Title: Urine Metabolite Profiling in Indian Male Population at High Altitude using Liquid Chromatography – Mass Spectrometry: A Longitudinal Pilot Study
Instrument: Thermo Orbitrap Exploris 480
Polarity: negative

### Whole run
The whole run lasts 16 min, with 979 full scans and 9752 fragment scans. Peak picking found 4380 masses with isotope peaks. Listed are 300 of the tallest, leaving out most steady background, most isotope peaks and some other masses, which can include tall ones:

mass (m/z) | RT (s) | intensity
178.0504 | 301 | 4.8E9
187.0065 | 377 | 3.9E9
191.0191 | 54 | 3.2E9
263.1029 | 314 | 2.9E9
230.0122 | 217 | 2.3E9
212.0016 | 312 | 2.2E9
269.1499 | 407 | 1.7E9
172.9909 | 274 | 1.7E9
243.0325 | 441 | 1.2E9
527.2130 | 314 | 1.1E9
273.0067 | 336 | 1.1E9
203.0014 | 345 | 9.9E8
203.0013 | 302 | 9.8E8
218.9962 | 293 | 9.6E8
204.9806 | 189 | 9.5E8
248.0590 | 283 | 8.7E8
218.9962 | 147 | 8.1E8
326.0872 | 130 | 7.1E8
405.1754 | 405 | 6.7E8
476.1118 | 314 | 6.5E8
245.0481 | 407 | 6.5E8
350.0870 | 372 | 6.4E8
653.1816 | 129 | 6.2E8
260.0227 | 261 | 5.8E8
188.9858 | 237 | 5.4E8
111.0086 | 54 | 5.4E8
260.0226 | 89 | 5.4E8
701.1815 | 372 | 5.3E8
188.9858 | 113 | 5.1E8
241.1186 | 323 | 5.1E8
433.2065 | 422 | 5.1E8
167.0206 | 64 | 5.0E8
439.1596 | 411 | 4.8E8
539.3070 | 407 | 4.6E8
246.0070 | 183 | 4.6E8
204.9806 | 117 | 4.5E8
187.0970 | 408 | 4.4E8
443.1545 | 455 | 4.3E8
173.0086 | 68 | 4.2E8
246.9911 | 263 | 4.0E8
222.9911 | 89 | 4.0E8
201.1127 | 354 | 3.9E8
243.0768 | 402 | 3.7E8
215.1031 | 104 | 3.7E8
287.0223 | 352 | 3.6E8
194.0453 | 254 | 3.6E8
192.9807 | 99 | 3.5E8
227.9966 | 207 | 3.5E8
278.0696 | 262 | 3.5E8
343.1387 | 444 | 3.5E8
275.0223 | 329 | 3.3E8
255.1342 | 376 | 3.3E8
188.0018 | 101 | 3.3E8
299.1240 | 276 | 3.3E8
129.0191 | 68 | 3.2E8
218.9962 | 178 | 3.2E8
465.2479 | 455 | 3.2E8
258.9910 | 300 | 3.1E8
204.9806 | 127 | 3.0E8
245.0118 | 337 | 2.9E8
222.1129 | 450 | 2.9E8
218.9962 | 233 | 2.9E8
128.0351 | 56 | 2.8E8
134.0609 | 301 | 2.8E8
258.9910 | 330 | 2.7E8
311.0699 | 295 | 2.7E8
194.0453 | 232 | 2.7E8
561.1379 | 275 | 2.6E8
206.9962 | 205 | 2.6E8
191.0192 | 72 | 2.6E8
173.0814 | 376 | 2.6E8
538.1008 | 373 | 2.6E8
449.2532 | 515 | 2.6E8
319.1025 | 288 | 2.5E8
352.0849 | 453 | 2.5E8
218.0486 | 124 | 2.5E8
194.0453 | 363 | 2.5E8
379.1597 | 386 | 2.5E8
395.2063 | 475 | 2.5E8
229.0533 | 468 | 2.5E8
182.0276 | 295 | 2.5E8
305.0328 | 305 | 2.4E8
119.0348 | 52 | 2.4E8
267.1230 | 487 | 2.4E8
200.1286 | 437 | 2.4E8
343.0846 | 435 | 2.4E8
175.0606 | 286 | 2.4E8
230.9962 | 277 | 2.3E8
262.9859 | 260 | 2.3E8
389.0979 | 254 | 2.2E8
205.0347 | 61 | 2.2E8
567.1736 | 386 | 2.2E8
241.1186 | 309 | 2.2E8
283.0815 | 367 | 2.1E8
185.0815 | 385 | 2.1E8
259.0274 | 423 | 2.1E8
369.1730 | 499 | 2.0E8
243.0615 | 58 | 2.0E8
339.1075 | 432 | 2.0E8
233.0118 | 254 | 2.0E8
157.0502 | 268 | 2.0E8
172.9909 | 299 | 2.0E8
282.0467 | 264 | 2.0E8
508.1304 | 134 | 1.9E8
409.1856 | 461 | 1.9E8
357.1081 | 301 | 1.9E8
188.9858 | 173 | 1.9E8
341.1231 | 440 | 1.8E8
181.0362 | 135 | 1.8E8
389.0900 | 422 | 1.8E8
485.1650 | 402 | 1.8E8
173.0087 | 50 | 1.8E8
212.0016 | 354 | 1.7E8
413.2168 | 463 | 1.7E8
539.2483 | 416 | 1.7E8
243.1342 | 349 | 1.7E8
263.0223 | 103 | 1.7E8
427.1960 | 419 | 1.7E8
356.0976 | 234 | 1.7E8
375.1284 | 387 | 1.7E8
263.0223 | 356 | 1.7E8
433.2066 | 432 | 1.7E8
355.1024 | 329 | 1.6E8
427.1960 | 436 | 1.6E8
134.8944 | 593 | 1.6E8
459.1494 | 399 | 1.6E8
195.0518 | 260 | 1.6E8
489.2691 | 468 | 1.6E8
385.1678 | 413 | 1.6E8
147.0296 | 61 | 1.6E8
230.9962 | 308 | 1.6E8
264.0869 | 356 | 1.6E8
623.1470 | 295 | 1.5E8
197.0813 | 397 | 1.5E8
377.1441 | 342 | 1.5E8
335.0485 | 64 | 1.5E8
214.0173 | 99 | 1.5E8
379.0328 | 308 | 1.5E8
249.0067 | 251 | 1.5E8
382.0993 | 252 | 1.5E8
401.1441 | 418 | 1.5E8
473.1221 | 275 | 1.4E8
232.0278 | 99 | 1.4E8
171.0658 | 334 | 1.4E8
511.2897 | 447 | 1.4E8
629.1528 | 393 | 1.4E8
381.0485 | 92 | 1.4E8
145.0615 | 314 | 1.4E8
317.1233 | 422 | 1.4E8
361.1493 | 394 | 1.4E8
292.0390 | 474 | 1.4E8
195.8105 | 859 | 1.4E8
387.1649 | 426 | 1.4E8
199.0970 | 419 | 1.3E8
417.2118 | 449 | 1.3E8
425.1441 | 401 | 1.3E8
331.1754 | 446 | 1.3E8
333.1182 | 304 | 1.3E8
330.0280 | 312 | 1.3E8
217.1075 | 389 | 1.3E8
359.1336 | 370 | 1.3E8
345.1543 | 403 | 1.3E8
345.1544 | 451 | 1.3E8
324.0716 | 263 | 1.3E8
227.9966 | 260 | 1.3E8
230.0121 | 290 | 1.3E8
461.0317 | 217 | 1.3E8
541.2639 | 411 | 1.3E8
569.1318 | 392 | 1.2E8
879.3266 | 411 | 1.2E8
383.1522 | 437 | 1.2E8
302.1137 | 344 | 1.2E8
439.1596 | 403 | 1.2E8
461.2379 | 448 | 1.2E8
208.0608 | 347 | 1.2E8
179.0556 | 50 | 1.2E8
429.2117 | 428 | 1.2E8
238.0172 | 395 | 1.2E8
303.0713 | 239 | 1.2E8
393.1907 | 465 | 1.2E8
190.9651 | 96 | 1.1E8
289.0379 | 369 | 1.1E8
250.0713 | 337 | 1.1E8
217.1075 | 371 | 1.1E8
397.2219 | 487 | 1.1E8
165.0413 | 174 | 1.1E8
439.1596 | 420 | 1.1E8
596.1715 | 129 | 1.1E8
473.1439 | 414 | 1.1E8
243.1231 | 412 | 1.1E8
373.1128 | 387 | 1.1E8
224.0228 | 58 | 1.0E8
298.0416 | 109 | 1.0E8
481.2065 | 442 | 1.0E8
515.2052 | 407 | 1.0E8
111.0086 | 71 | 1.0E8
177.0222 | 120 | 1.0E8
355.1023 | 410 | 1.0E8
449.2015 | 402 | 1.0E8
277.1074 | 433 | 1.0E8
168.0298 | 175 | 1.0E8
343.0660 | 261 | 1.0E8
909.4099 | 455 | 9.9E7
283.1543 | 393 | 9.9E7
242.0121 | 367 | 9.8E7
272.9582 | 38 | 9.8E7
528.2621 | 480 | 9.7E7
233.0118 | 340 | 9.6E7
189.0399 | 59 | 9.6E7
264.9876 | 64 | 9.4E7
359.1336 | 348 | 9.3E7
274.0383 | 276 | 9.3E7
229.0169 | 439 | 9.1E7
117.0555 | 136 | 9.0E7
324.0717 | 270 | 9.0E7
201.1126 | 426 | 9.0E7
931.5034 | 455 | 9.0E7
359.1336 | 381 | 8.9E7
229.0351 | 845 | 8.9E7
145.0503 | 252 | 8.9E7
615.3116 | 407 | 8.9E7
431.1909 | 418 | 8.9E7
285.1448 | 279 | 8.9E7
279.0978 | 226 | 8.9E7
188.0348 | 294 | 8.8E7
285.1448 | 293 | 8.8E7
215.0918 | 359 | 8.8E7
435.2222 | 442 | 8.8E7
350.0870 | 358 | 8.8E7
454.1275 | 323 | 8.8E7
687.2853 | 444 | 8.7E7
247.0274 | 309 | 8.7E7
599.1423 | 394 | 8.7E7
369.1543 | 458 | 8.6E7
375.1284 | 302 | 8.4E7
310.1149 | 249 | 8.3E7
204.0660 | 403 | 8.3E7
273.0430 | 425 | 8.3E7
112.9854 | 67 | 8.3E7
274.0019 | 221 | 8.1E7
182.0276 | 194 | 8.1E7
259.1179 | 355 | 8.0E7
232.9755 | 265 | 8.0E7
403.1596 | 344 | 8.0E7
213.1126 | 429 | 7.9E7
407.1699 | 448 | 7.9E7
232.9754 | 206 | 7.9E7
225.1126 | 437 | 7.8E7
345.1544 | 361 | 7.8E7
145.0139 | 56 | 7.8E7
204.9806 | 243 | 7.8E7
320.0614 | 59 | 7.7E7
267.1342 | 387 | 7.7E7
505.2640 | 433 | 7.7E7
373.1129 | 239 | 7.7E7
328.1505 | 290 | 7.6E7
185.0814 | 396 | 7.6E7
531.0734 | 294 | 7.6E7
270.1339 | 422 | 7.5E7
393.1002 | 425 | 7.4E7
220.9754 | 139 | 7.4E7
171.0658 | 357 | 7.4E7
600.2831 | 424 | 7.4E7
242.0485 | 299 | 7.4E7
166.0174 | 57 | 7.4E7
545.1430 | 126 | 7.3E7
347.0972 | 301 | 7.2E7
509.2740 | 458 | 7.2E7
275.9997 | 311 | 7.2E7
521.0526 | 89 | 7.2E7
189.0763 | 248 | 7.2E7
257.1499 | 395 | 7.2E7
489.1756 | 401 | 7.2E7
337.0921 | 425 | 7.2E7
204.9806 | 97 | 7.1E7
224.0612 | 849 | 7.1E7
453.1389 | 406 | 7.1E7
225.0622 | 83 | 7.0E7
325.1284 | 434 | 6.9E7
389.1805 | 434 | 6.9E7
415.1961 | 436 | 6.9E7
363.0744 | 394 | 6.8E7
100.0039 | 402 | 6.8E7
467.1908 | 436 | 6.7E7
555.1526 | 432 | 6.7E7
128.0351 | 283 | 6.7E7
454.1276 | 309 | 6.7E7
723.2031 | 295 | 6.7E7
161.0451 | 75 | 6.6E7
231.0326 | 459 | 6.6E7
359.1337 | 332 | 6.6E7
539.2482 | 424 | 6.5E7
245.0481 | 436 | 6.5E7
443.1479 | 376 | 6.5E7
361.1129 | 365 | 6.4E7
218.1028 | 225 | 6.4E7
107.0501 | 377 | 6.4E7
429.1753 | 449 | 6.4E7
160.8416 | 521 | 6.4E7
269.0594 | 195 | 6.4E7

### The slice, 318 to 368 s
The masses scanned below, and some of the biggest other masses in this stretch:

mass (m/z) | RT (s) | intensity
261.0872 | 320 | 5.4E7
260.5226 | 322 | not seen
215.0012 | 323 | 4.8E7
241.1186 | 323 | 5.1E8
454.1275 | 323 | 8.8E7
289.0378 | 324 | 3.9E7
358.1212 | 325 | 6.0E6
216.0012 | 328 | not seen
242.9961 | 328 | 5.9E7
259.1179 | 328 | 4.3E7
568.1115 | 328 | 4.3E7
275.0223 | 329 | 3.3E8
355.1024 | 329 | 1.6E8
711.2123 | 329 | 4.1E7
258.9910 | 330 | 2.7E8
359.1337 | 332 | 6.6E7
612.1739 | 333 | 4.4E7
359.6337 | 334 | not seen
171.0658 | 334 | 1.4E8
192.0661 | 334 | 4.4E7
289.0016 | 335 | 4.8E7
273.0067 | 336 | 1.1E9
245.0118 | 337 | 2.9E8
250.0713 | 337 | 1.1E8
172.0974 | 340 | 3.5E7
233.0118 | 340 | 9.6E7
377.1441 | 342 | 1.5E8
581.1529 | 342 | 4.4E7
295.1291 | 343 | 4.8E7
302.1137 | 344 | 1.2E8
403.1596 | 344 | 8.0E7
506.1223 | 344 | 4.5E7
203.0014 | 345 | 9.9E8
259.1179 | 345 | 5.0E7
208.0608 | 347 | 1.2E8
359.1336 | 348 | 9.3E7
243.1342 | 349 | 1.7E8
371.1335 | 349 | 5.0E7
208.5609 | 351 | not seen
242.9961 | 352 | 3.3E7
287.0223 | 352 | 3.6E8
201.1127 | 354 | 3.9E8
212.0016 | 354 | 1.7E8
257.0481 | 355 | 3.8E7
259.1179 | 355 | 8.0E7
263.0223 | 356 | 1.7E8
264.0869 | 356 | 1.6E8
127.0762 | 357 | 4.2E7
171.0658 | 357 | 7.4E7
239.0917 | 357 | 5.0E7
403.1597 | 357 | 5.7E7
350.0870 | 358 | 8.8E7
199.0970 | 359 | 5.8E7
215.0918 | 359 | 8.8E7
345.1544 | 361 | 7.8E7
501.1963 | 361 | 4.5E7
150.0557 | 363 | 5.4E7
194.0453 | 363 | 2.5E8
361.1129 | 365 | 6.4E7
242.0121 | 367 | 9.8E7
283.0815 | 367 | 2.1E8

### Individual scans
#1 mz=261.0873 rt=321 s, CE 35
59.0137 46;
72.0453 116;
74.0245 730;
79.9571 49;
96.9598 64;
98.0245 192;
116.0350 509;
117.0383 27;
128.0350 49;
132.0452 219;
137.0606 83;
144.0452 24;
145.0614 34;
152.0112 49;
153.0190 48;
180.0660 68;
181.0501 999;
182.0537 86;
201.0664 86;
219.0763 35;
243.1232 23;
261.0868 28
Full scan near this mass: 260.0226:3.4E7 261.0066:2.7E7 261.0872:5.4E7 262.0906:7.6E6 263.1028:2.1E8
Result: Tentatively 2-acetamido-3-(5-hydroxy-1H-indol-3-yl)propanoic acid, CC(=O)NC(Cc1c[nH]c2ccc(O)cc12)C(=O)O or a related isomer (C13H14N2O4, [M-H]-). Confidence 0.51.
Peak formulas, by exact mass:
- 261.0868 C13H13N2O4- (precursor)
- 201.0664 C11H9N2O2- (loss of C2H4O2)
- 181.0501 C9H9O4- (loss of C4H4N2)
- 180.0660 C9H10NO3- (loss of C4H3NO)
- 153.0190 C7H5O4-
- 137.0606 C8H9O2-
- 132.0452 C8H6NO-
- 128.0350 C5H6NO3-
- 116.0350 C4H6NO3-
- 98.0245 C4H4NO2-
- 74.0245 C2H4NO2-
- 72.0453 C3H6NO-
- 59.0137 C2H3O2-
Ranked candidates for C13H14N2O4 [M-H]-:
- 29% 2-acetamido-3-(5-hydroxy-1H-indol-3-yl)propanoic acid, CC(=O)NC(Cc1c[nH]c2ccc(O)cc12)C(=O)O
- 8% CC(=O)NC(Cc1c[nH]c2cc(O)ccc12)C(=O)O
- 4% 2-acetamido-3-(2-oxo-1,3-dihydroindol-3-yl)propanoic acid, CC(=O)NC(CC1C(=O)Nc2ccccc21)C(=O)O
- 59% other

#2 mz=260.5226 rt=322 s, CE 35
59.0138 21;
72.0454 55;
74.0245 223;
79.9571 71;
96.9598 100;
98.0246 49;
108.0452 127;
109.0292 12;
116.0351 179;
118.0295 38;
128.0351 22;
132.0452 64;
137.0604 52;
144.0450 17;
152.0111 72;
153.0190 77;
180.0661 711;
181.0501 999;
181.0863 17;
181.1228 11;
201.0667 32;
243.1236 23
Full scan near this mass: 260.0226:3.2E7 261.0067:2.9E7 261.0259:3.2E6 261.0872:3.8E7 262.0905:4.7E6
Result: Formula: undetermined. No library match.

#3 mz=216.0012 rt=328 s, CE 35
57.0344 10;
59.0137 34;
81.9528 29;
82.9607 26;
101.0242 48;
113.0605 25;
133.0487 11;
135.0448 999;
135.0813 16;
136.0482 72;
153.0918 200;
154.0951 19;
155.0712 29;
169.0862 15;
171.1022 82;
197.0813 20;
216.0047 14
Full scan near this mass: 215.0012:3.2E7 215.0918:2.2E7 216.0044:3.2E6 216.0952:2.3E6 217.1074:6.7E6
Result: Formula: undetermined. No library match.

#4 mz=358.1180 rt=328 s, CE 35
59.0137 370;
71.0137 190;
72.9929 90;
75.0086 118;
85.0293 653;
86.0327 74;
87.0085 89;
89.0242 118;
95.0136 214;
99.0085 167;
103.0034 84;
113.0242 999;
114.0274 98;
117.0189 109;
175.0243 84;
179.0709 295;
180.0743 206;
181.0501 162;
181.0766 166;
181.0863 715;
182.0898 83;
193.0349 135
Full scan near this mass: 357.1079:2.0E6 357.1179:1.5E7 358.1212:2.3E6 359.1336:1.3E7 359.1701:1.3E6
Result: Low-mass fragments fit 117.0189 C4H5O4-, 113.0242 C5H5O3-, 103.0034 C3H3O4-, 99.0085 C4H3O3-, 95.0136 C5H3O2-, 89.0242 C3H5O3-, 87.0085 C3H3O3-, 85.0293 C4H5O2-, 75.0086 C2H3O3-, 72.9929 C2HO3-, 71.0137 C3H3O2-, 59.0137 C2H3O2-. Formula: undetermined. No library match.

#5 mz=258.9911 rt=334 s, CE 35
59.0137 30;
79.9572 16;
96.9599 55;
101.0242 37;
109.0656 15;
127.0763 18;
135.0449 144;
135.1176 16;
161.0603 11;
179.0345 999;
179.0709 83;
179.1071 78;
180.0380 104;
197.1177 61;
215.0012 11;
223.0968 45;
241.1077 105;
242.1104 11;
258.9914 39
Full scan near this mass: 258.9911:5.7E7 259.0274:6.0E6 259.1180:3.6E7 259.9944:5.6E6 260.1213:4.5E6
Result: Ion C9H7O7S-, likely [M-H]- of C9H8O7S; structure open. Confidence 0.97.
Peak formulas, by exact mass:
- 258.9914 C9H7O7S- (precursor)
- 179.0345 C9H7O4- (loss of SO3)
- 135.0449 C8H7O2-
- 96.9599 HO4S-

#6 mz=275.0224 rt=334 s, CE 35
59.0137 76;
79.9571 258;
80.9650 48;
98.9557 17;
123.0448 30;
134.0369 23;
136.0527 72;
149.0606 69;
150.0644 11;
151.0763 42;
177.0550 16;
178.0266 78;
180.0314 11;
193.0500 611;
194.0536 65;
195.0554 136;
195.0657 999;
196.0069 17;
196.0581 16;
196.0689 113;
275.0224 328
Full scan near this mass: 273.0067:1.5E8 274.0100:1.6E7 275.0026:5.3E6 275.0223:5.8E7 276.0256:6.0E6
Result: Formula C10H12O7S, ion [M-H]-. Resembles Dihydro-ferulic acid sulfate (COc1cc(CCC(=O)O)ccc1OS(=O)(=O)O) but not peak for peak; possibly an isomer. Class: Phenylpropanoids and polyketides > Phenylpropanoic acids.
Peak formulas, by exact mass:
- 275.0224 C10H11O7S- (precursor)
- 195.0657 C10H11O4- (loss of SO3)
- 151.0763 C9H11O2-
- 149.0606 C9H9O2-
- 123.0448 C7H7O2-
- 80.9650 HO3S-
- 59.0137 C2H3O2-

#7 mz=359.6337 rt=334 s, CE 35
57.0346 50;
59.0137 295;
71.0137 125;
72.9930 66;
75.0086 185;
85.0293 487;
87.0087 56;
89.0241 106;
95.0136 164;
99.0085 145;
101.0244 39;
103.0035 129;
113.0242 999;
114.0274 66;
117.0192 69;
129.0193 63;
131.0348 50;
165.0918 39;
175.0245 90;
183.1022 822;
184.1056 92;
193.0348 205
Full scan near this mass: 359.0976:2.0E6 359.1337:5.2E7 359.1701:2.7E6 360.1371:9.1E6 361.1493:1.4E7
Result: Low-mass fragments fit 129.0193 C5H5O4-, 117.0192 C4H5O4-, 113.0242 C5H5O3-, 103.0035 C3H3O4-, 99.0085 C4H3O3-, 95.0136 C5H3O2-, 89.0241 C3H5O3-, 87.0087 C3H3O3-, 85.0293 C4H5O2-, 75.0086 C2H3O3-, 72.9930 C2HO3-, 71.0137 C3H3O2-, 59.0137 C2H3O2-. Formula: undetermined. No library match.

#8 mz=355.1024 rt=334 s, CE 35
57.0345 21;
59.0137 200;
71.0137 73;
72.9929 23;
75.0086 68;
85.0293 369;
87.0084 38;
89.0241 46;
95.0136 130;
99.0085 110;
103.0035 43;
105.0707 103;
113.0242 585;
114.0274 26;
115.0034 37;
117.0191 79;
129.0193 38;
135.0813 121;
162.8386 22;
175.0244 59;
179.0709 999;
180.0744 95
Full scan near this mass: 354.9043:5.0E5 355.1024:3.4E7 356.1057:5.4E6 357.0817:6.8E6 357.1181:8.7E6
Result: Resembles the [M-H]- spectrum of 4-Methylumbelliferyl glucuronide (Cc1cc(=O)oc2cc(OC3OC(C(=O)O)C(O)C(O)C3O)ccc12, m/z 351.0722); the precursor differs by +H4. So [M-H]- of C16H20O9. Probably four more hydrogens; the site is not known. The scaffold is a hypothesis.
Peak formulas, by exact mass:
- 179.0709 C10H11O3-
- 175.0244 C6H7O6-
- 135.0813 C9H11O-
- 129.0193 C5H5O4-
- 117.0191 C4H5O4-
- 115.0034 C4H3O4-
- 113.0242 C5H5O3-
- 103.0035 C3H3O4-
- 99.0085 C4H3O3-
- 95.0136 C5H3O2-
- 89.0241 C3H5O3-
- 87.0084 C3H3O3-
- 85.0293 C4H5O2-
- 75.0086 C2H3O3-
- 72.9929 C2HO3-
- 71.0137 C3H3O2-
- 59.0137 C2H3O2-
- 57.0345 C3H5O-

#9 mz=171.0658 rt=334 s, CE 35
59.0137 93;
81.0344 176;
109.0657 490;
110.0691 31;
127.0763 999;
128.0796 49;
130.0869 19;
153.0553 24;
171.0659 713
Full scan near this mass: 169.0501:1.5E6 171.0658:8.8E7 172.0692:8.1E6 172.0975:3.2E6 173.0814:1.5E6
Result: Ion C8H11O4-, likely [M-H]- of C8H12O4; structure open. A better scan would help confirm this. Confidence 0.92.
Peak formulas, by exact mass:
- 171.0659 C8H11O4- (precursor)
- 127.0763 C7H11O2- (loss of CO2)
- 109.0657 C7H9O- (loss of CH2O3)
- 81.0344 C5H5O- (loss of C3H6O3)
- 59.0137 C2H3O2-

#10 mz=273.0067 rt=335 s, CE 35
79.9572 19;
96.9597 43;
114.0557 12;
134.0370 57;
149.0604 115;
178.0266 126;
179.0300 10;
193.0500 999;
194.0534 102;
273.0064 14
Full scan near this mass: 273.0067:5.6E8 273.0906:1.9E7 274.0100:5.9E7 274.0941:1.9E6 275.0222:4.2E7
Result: Ion C10H9O7S-, likely [M-H]- of C10H10O7S; structure open. Confidence 1.00. Class: Cinnamic acids and derivatives.
Peak formulas, by exact mass:
- 273.0064 C10H9O7S- (precursor)
- 193.0500 C10H9O4- (loss of SO3)
- 178.0266 C9H6O4-•
- 149.0604 C9H9O2-
- 96.9597 HO4S-
Ranked candidates for C10H10O7S [M-H]-:
- 48% ferulic acid 4-sulfate, COc1cc(C=CC(=O)O)ccc1OS(=O)(=O)O
- 9% Isoferulic acid 3-sulfate, COc1ccc(C=CC(=O)O)cc1OS(=O)(=O)O
- 43% other

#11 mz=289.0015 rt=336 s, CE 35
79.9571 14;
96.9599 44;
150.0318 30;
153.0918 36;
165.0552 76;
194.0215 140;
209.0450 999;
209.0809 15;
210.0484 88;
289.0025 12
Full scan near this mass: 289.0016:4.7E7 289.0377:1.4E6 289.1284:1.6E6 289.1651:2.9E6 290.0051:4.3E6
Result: The ion is C10H9O8S-. Confidence 1.00. Class: Cinnamic acids and derivatives.
Peak formulas, by exact mass:
- 289.0025 C10H9O8S- (precursor)
- 209.0450 C10H9O5- (loss of SO3)
- 194.0215 C9H6O5-•
- 165.0552 C9H9O3-
- 96.9599 HO4S-

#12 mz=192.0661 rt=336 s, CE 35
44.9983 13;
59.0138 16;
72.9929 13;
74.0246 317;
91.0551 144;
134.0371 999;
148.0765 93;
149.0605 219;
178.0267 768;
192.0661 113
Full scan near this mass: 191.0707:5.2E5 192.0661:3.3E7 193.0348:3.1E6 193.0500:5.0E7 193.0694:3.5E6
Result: The ion is C10H10NO3-. Confidence 1.00.
Peak formulas, by exact mass:
- 192.0661 C10H10NO3- (precursor)
- 149.0605 C9H9O2- (loss of HNCO)
- 148.0765 C9H10NO- (loss of CO2)
- 134.0371 C8H6O2-•
- 91.0551 C7H7-
- 74.0246 C2H4NO2-

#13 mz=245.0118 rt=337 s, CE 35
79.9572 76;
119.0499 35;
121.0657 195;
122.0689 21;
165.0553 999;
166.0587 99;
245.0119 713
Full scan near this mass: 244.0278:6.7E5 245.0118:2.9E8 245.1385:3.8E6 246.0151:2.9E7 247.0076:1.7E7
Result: Ion C9H9O6S-, likely [M-H]- of C9H10O6S; structure open. Confidence 0.99.
Peak formulas, by exact mass:
- 245.0119 C9H9O6S- (precursor)
- 165.0553 C9H9O3- (loss of SO3)
- 121.0657 C8H9O-
Ranked candidates for C9H10O6S [M-H]-:
- 13% 2-[4-(sulfooxy)phenyl]propanoic acid, CC(C(=O)O)c1ccc(OS(=O)(=O)O)cc1
- 12% 3-[4-(sulfooxy)phenyl]propanoic acid, O=C(O)CCc1ccc(OS(=O)(=O)O)cc1
- 11% 3-(3-Hydroxyphenyl)propionic acid sulfate, O=C(O)CCc1cccc(OS(=O)(=O)O)c1
- 64% other

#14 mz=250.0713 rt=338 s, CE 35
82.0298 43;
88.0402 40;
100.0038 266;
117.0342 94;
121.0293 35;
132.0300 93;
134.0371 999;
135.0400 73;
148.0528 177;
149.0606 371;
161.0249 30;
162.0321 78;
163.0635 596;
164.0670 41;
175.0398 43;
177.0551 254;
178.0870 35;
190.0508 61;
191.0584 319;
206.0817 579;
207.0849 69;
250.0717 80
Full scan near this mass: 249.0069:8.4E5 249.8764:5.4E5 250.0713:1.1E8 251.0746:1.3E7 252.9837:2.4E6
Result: [M-H]- of C12H13NO5; best candidate, uncertain: N-feruloylglycine, COc1cc(C=CC(=O)NCC(=O)O)ccc1O. Confidence 0.53. Class: Carboxylic acids and derivatives.
Peak formulas, by exact mass:
- 250.0717 C12H12NO5- (precursor)
- 206.0817 C11H12NO3- (loss of CO2)
- 191.0584 C10H9NO3-•
- 190.0508 C10H8NO3- (loss of C2H4O2)
- 177.0551 C10H9O3- (loss of C2H3NO2)
- 175.0398 C10H7O3- (loss of C2H5NO2)
- 163.0635 C9H9NO2-•
- 149.0606 C9H9O2-
- 148.0528 C9H8O2-•
- 134.0371 C8H6O2-•
- 132.0300 C4H6NO4-
- 117.0342 C8H5O-
- 100.0038 C3H2NO3-
- 88.0402 C3H6NO2-
- 82.0298 C4H4NO-
Ranked candidates for C12H13NO5 [M-H]-:
- 53% N-feruloylglycine, COc1cc(C=CC(=O)NCC(=O)O)ccc1O
- 47% other

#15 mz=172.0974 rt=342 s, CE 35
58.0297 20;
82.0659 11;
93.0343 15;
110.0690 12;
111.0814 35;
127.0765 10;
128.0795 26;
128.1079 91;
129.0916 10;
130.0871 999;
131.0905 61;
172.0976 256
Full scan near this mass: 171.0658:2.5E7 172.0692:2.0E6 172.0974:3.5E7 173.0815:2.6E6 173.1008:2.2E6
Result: Tentatively N-acetyl-l-leucine, CC(=O)NC(CC(C)C)C(=O)O or a related isomer (C8H15NO3, [M-H]-). Confidence 0.52. Class: Carboxylic acids and derivatives.
Peak formulas, by exact mass:
- 172.0976 C8H14NO3- (precursor)
- 130.0871 C6H12NO2- (loss of C2H2O)
- 128.1079 C7H14NO- (loss of CO2)

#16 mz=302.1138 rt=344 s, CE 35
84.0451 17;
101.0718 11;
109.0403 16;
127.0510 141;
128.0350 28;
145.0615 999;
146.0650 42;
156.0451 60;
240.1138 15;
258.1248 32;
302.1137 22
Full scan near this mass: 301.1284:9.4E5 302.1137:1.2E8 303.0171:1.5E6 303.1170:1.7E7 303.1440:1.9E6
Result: [M-H]- of C15H17N3O4; best candidate, uncertain: NC(=O)CCC(NC(=O)Cc1cc2ccccc2[nH]1)C(=O)O. Confidence 0.52. Class: Carboxylic acids and derivatives.
Peak formulas, by exact mass:
- 302.1137 C15H16N3O4- (precursor)
- 156.0451 C10H6NO-
- 145.0615 C5H9N2O3-
- 127.0510 C5H7N2O2-
Ranked candidates for C15H17N3O4 [M-H]-:
- 52% NC(=O)CCC(NC(=O)Cc1cc2ccccc2[nH]1)C(=O)O
- 14% indol-3-ylacetylglutamine, NC(=O)CCC(NC(=O)Cc1c[nH]c2ccccc12)C(=O)O
- 34% other

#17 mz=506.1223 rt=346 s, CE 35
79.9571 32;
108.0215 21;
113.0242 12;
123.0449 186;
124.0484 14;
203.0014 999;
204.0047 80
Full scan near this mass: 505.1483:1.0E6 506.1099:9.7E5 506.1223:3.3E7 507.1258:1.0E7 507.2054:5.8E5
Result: Ranked ion formulas (unconfirmed): C22H24N3O9S-, score 0.74. The first would be C22H25N3O9S as [M-H]-. If C22H24N3O9S-: assigned ions: 203.0014 C7H7O5S-, 123.0449 C7H7O2-. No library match.

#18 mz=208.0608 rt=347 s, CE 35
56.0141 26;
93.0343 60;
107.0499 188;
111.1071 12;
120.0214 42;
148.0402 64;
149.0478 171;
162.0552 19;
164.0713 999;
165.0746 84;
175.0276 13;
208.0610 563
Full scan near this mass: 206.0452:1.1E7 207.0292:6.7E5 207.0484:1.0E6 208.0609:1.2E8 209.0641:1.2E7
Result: [M-H]- of C10H11NO4; best candidate, uncertain: COc1ccc(C(=O)NCC(=O)O)cc1. Confidence 0.59. Class: Carboxylic acids and derivatives.
Peak formulas, by exact mass:
- 208.0610 C10H10NO4- (precursor)
- 164.0713 C9H10NO2- (loss of CO2)
- 149.0478 C8H7NO2-•
- 148.0402 C8H6NO2- (loss of C2H4O2)
- 107.0499 C7H7O-
- 93.0343 C6H5O-
Ranked candidates for C10H11NO4 [M-H]-:
- 59% COc1ccc(C(=O)NCC(=O)O)cc1
- 6% COc1cccc(C(=O)NCC(=O)O)c1
- 35% other

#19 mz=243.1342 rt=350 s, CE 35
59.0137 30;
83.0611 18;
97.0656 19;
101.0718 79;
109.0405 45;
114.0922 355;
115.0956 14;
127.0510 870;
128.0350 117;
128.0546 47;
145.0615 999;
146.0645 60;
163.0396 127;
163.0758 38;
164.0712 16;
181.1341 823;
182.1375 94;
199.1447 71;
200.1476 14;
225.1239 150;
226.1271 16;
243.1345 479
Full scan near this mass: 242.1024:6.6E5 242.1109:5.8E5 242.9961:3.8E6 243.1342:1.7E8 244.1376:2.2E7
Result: Tentatively isocaproylglutamine, CC(C)CCC(=O)NC(CCC(N)=O)C(=O)O or a related isomer (C11H20N2O4, [M-H]-). Confidence 0.52. Class: Carboxylic acids and derivatives.
Peak formulas, by exact mass:
- 243.1345 C11H19N2O4- (precursor)
- 225.1239 C11H17N2O3- (loss of H2O)
- 199.1447 C10H19N2O2- (loss of CO2)
- 181.1341 C10H17N2O- (loss of CH2O3)
- 145.0615 C5H9N2O3- (loss of C6H10O)
- 128.0350 C5H6NO3-
- 127.0510 C5H7N2O2-
- 114.0922 C6H12NO-
- 109.0405 C5H5N2O-
- 101.0718 C4H9N2O-

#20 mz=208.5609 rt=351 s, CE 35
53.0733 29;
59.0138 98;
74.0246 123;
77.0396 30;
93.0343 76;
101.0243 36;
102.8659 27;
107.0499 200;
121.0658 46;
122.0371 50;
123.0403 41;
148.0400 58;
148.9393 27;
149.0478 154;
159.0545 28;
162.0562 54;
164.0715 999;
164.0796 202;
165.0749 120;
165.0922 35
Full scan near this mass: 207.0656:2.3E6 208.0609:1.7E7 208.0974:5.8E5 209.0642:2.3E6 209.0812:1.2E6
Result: Formula: undetermined. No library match.

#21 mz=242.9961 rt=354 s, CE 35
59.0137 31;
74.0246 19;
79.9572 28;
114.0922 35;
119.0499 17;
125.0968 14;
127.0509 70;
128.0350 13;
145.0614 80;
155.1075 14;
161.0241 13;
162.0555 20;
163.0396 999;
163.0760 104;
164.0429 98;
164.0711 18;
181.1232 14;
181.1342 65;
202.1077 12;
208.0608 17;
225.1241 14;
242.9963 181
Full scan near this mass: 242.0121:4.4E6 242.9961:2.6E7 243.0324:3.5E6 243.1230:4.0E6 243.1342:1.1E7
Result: Precursor loses SO3 to 163.0396. Ranked ion formulas (unconfirmed): C9H7O6S-, score 0.80. The first would be C9H8O6S as [M-H]-. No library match.

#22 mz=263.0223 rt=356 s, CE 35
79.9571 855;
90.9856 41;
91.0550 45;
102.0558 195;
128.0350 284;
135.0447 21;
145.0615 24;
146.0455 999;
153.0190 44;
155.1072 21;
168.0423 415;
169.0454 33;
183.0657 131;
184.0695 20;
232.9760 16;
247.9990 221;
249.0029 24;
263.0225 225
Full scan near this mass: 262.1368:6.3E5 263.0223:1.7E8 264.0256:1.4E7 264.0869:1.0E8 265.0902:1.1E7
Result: Ion C9H11O7S-, likely [M-H]- of C9H12O7S; structure open. Confidence 0.94. Class: Organic sulfuric acids and derivatives.
Peak formulas, by exact mass:
- 263.0225 C9H11O7S- (precursor)
- 247.9990 C8H8O7S-•
- 183.0657 C9H11O4- (loss of SO3)
- 168.0423 C8H8O4-•
- 153.0190 C7H5O4-
- 91.0550 C7H7-
- 90.9856 C2H3O2S-
Ranked candidates for C9H12O7S [M-H]-:
- 11% (3,4,5-trimethoxyphenyl) hydrogen sulfate, COc1cc(OS(=O)(=O)O)cc(OC)c1OC (in silico)
- 89% other

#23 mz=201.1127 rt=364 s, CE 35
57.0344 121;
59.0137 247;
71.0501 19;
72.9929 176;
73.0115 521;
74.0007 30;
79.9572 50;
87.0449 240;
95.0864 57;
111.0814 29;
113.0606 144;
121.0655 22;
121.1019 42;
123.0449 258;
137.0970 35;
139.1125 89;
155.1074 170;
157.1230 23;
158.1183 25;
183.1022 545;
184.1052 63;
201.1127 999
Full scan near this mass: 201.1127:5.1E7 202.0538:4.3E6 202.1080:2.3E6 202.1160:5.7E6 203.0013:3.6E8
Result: The ion is C10H17O4-. Confidence 1.00.
Peak formulas, by exact mass:
- 201.1127 C10H17O4- (precursor)
- 183.1022 C10H15O3- (loss of H2O)
- 157.1230 C9H17O2- (loss of CO2)
- 155.1074 C9H15O2- (loss of CH2O2)
- 139.1125 C9H15O- (loss of CH2O3)
- 137.0970 C9H13O- (loss of CH2O2 + H2O)
- 123.0449 C7H7O2-
- 121.1019 C9H13- (loss of CH4O4)
- 121.0655 C8H9O-
- 113.0606 C6H9O2- (loss of C4H8O2)
- 111.0814 C7H11O- (loss of C3H6O3)
- 95.0864 C7H11-
- 87.0449 C4H7O2-
- 72.9929 C2HO3-
- 59.0137 C2H3O2-
- 57.0344 C3H5O-

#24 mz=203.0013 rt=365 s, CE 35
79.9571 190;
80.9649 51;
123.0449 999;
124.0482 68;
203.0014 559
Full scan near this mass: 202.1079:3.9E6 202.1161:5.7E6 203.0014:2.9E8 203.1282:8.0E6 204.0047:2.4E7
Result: Ion C7H7O5S-, likely [M-H]- of C7H8O5S; structure open. Confidence 1.00. Class: Organic sulfuric acids and derivatives.
Peak formulas, by exact mass:
- 203.0014 C7H7O5S- (precursor)
- 123.0449 C7H7O2- (loss of SO3)
- 80.9649 HO3S-
Ranked candidates for C7H8O5S [M-H]-:
- 26% 2-Methoxyphenol sulfate, COc1ccccc1OS(=O)(=O)O
- 7% 3-Methoxyphenol sulfate, COc1cccc(OS(=O)(=O)O)c1
- 67% other

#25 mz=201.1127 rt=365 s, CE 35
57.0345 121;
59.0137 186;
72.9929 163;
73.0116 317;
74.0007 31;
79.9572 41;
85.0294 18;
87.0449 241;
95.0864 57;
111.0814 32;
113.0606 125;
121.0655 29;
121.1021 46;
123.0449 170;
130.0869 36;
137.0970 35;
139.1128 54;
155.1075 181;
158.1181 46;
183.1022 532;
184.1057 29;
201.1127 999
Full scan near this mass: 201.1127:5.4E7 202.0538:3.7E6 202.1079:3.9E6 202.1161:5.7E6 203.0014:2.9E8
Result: The ion is C10H17O4-. Confidence 1.00.
Peak formulas, by exact mass:
- 201.1127 C10H17O4- (precursor)
- 183.1022 C10H15O3- (loss of H2O)
- 155.1075 C9H15O2- (loss of CH2O2)
- 139.1128 C9H15O- (loss of CH2O3)
- 137.0970 C9H13O- (loss of CH2O2 + H2O)
- 123.0449 C7H7O2-
- 121.1021 C9H13- (loss of CH4O4)
- 121.0655 C8H9O-
- 113.0606 C6H9O2- (loss of C4H8O2)
- 111.0814 C7H11O- (loss of C3H6O3)
- 95.0864 C7H11-
- 87.0449 C4H7O2-
- 72.9929 C2HO3-
- 59.0137 C2H3O2-
- 57.0345 C3H5O-

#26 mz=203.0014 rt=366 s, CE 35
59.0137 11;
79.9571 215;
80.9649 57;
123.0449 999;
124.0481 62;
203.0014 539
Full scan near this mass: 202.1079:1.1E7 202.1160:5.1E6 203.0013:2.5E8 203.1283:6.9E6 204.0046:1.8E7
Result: Ion C7H7O5S-, likely [M-H]- of C7H8O5S; structure open. Confidence 1.00. Class: Organic sulfuric acids and derivatives.
Peak formulas, by exact mass:
- 203.0014 C7H7O5S- (precursor)
- 123.0449 C7H7O2- (loss of SO3)
- 80.9649 HO3S-
Ranked candidates for C7H8O5S [M-H]-:
- 26% 2-Methoxyphenol sulfate, COc1ccccc1OS(=O)(=O)O
- 7% 3-Methoxyphenol sulfate, COc1cccc(OS(=O)(=O)O)c1
- 67% other

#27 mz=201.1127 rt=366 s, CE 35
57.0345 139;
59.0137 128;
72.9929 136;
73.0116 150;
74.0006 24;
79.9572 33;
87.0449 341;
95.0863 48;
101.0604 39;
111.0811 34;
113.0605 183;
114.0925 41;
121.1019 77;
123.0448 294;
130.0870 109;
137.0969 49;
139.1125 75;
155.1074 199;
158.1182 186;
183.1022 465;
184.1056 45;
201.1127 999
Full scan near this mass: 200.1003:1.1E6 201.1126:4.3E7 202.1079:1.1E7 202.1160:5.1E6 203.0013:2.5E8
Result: The ion is C10H17O4-. Confidence 1.00.
Peak formulas, by exact mass:
- 201.1127 C10H17O4- (precursor)
- 183.1022 C10H15O3- (loss of H2O)
- 155.1074 C9H15O2- (loss of CH2O2)
- 139.1125 C9H15O- (loss of CH2O3)
- 137.0969 C9H13O- (loss of CH2O2 + H2O)
- 123.0448 C7H7O2-
- 121.1019 C9H13- (loss of CH4O4)
- 113.0605 C6H9O2- (loss of C4H8O2)
- 111.0811 C7H11O- (loss of C3H6O3)
- 101.0604 C5H9O2-
- 95.0863 C7H11-
- 87.0449 C4H7O2-
- 72.9929 C2HO3-
- 59.0137 C2H3O2-
- 57.0345 C3H5O-

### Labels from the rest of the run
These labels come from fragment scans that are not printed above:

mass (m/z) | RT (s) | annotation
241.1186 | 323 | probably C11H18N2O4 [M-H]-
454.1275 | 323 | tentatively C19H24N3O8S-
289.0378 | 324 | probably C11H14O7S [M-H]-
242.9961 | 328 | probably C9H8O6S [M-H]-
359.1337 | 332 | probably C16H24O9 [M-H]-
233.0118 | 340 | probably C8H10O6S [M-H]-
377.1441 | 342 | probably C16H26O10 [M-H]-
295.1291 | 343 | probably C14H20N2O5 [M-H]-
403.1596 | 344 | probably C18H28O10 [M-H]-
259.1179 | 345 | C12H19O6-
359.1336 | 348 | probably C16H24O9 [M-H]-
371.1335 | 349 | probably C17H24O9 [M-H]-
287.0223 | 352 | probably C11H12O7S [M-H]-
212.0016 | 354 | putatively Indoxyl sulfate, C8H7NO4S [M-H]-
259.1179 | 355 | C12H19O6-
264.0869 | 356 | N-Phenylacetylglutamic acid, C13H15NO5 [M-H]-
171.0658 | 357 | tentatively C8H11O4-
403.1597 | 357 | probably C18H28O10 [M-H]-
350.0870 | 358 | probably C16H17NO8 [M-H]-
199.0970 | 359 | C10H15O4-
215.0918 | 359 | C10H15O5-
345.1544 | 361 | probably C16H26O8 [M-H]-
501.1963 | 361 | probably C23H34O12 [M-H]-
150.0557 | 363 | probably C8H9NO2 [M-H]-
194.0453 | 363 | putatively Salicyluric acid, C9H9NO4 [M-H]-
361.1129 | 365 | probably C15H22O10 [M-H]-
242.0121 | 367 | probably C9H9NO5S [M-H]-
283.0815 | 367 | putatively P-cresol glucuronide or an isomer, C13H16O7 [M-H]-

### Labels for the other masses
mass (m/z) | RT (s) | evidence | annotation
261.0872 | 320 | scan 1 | tentatively 2-acetamido-3-(5-hydroxy-1H-indol-3-yl)propanoic acid or an isomer, C13H14N2O4 [M-H]-
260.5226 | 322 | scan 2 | unassigned
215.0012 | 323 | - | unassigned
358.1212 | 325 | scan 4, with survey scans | probably an isotope peak of 357.1179
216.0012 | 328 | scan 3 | unassigned
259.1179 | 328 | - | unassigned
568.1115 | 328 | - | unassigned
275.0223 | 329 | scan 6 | tentatively Dihydro-ferulic acid sulfate or an isomer, C10H12O7S [M-H]-
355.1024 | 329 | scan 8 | probably C16H20O9 [M-H]-
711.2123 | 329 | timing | probably [2M-H]- of the molecule that gives 355.1024 (C16H20O9)
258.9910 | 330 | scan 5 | probably C9H8O7S [M-H]-
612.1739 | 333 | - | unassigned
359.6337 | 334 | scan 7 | unassigned
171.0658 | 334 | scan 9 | probably C8H12O4 [M-H]-
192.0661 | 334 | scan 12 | C10H10NO3-
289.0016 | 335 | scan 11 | C10H9O8S-
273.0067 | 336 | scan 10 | probably C10H10O7S [M-H]-
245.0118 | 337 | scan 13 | probably C9H10O6S [M-H]-
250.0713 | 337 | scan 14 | tentatively N-feruloylglycine, C12H13NO5 [M-H]-
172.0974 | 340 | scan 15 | tentatively N-acetyl-l-leucine or an isomer, C8H15NO3 [M-H]-
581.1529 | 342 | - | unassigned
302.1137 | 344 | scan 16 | tentatively NC(=O)CCC(NC(=O)Cc1cc2ccccc2[nH]1)C(=O)O, C15H17N3O4 [M-H]-
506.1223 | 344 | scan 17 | unassigned
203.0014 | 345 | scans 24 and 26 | probably C7H8O5S [M-H]-
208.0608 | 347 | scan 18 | tentatively COc1ccc(C(=O)NCC(=O)O)cc1, C10H11NO4 [M-H]-
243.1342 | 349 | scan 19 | tentatively isocaproylglutamine or an isomer, C11H20N2O4 [M-H]-
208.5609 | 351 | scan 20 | unassigned
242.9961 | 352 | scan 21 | unassigned
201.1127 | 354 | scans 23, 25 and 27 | C10H17O4-
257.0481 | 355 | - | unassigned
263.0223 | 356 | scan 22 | probably C9H12O7S [M-H]-
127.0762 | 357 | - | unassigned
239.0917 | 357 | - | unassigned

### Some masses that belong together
- At 329 s, 2 masses probably come from one molecule, C16H20O9: 355.1024 [M-H]- and 711.2123 [2M-H]-.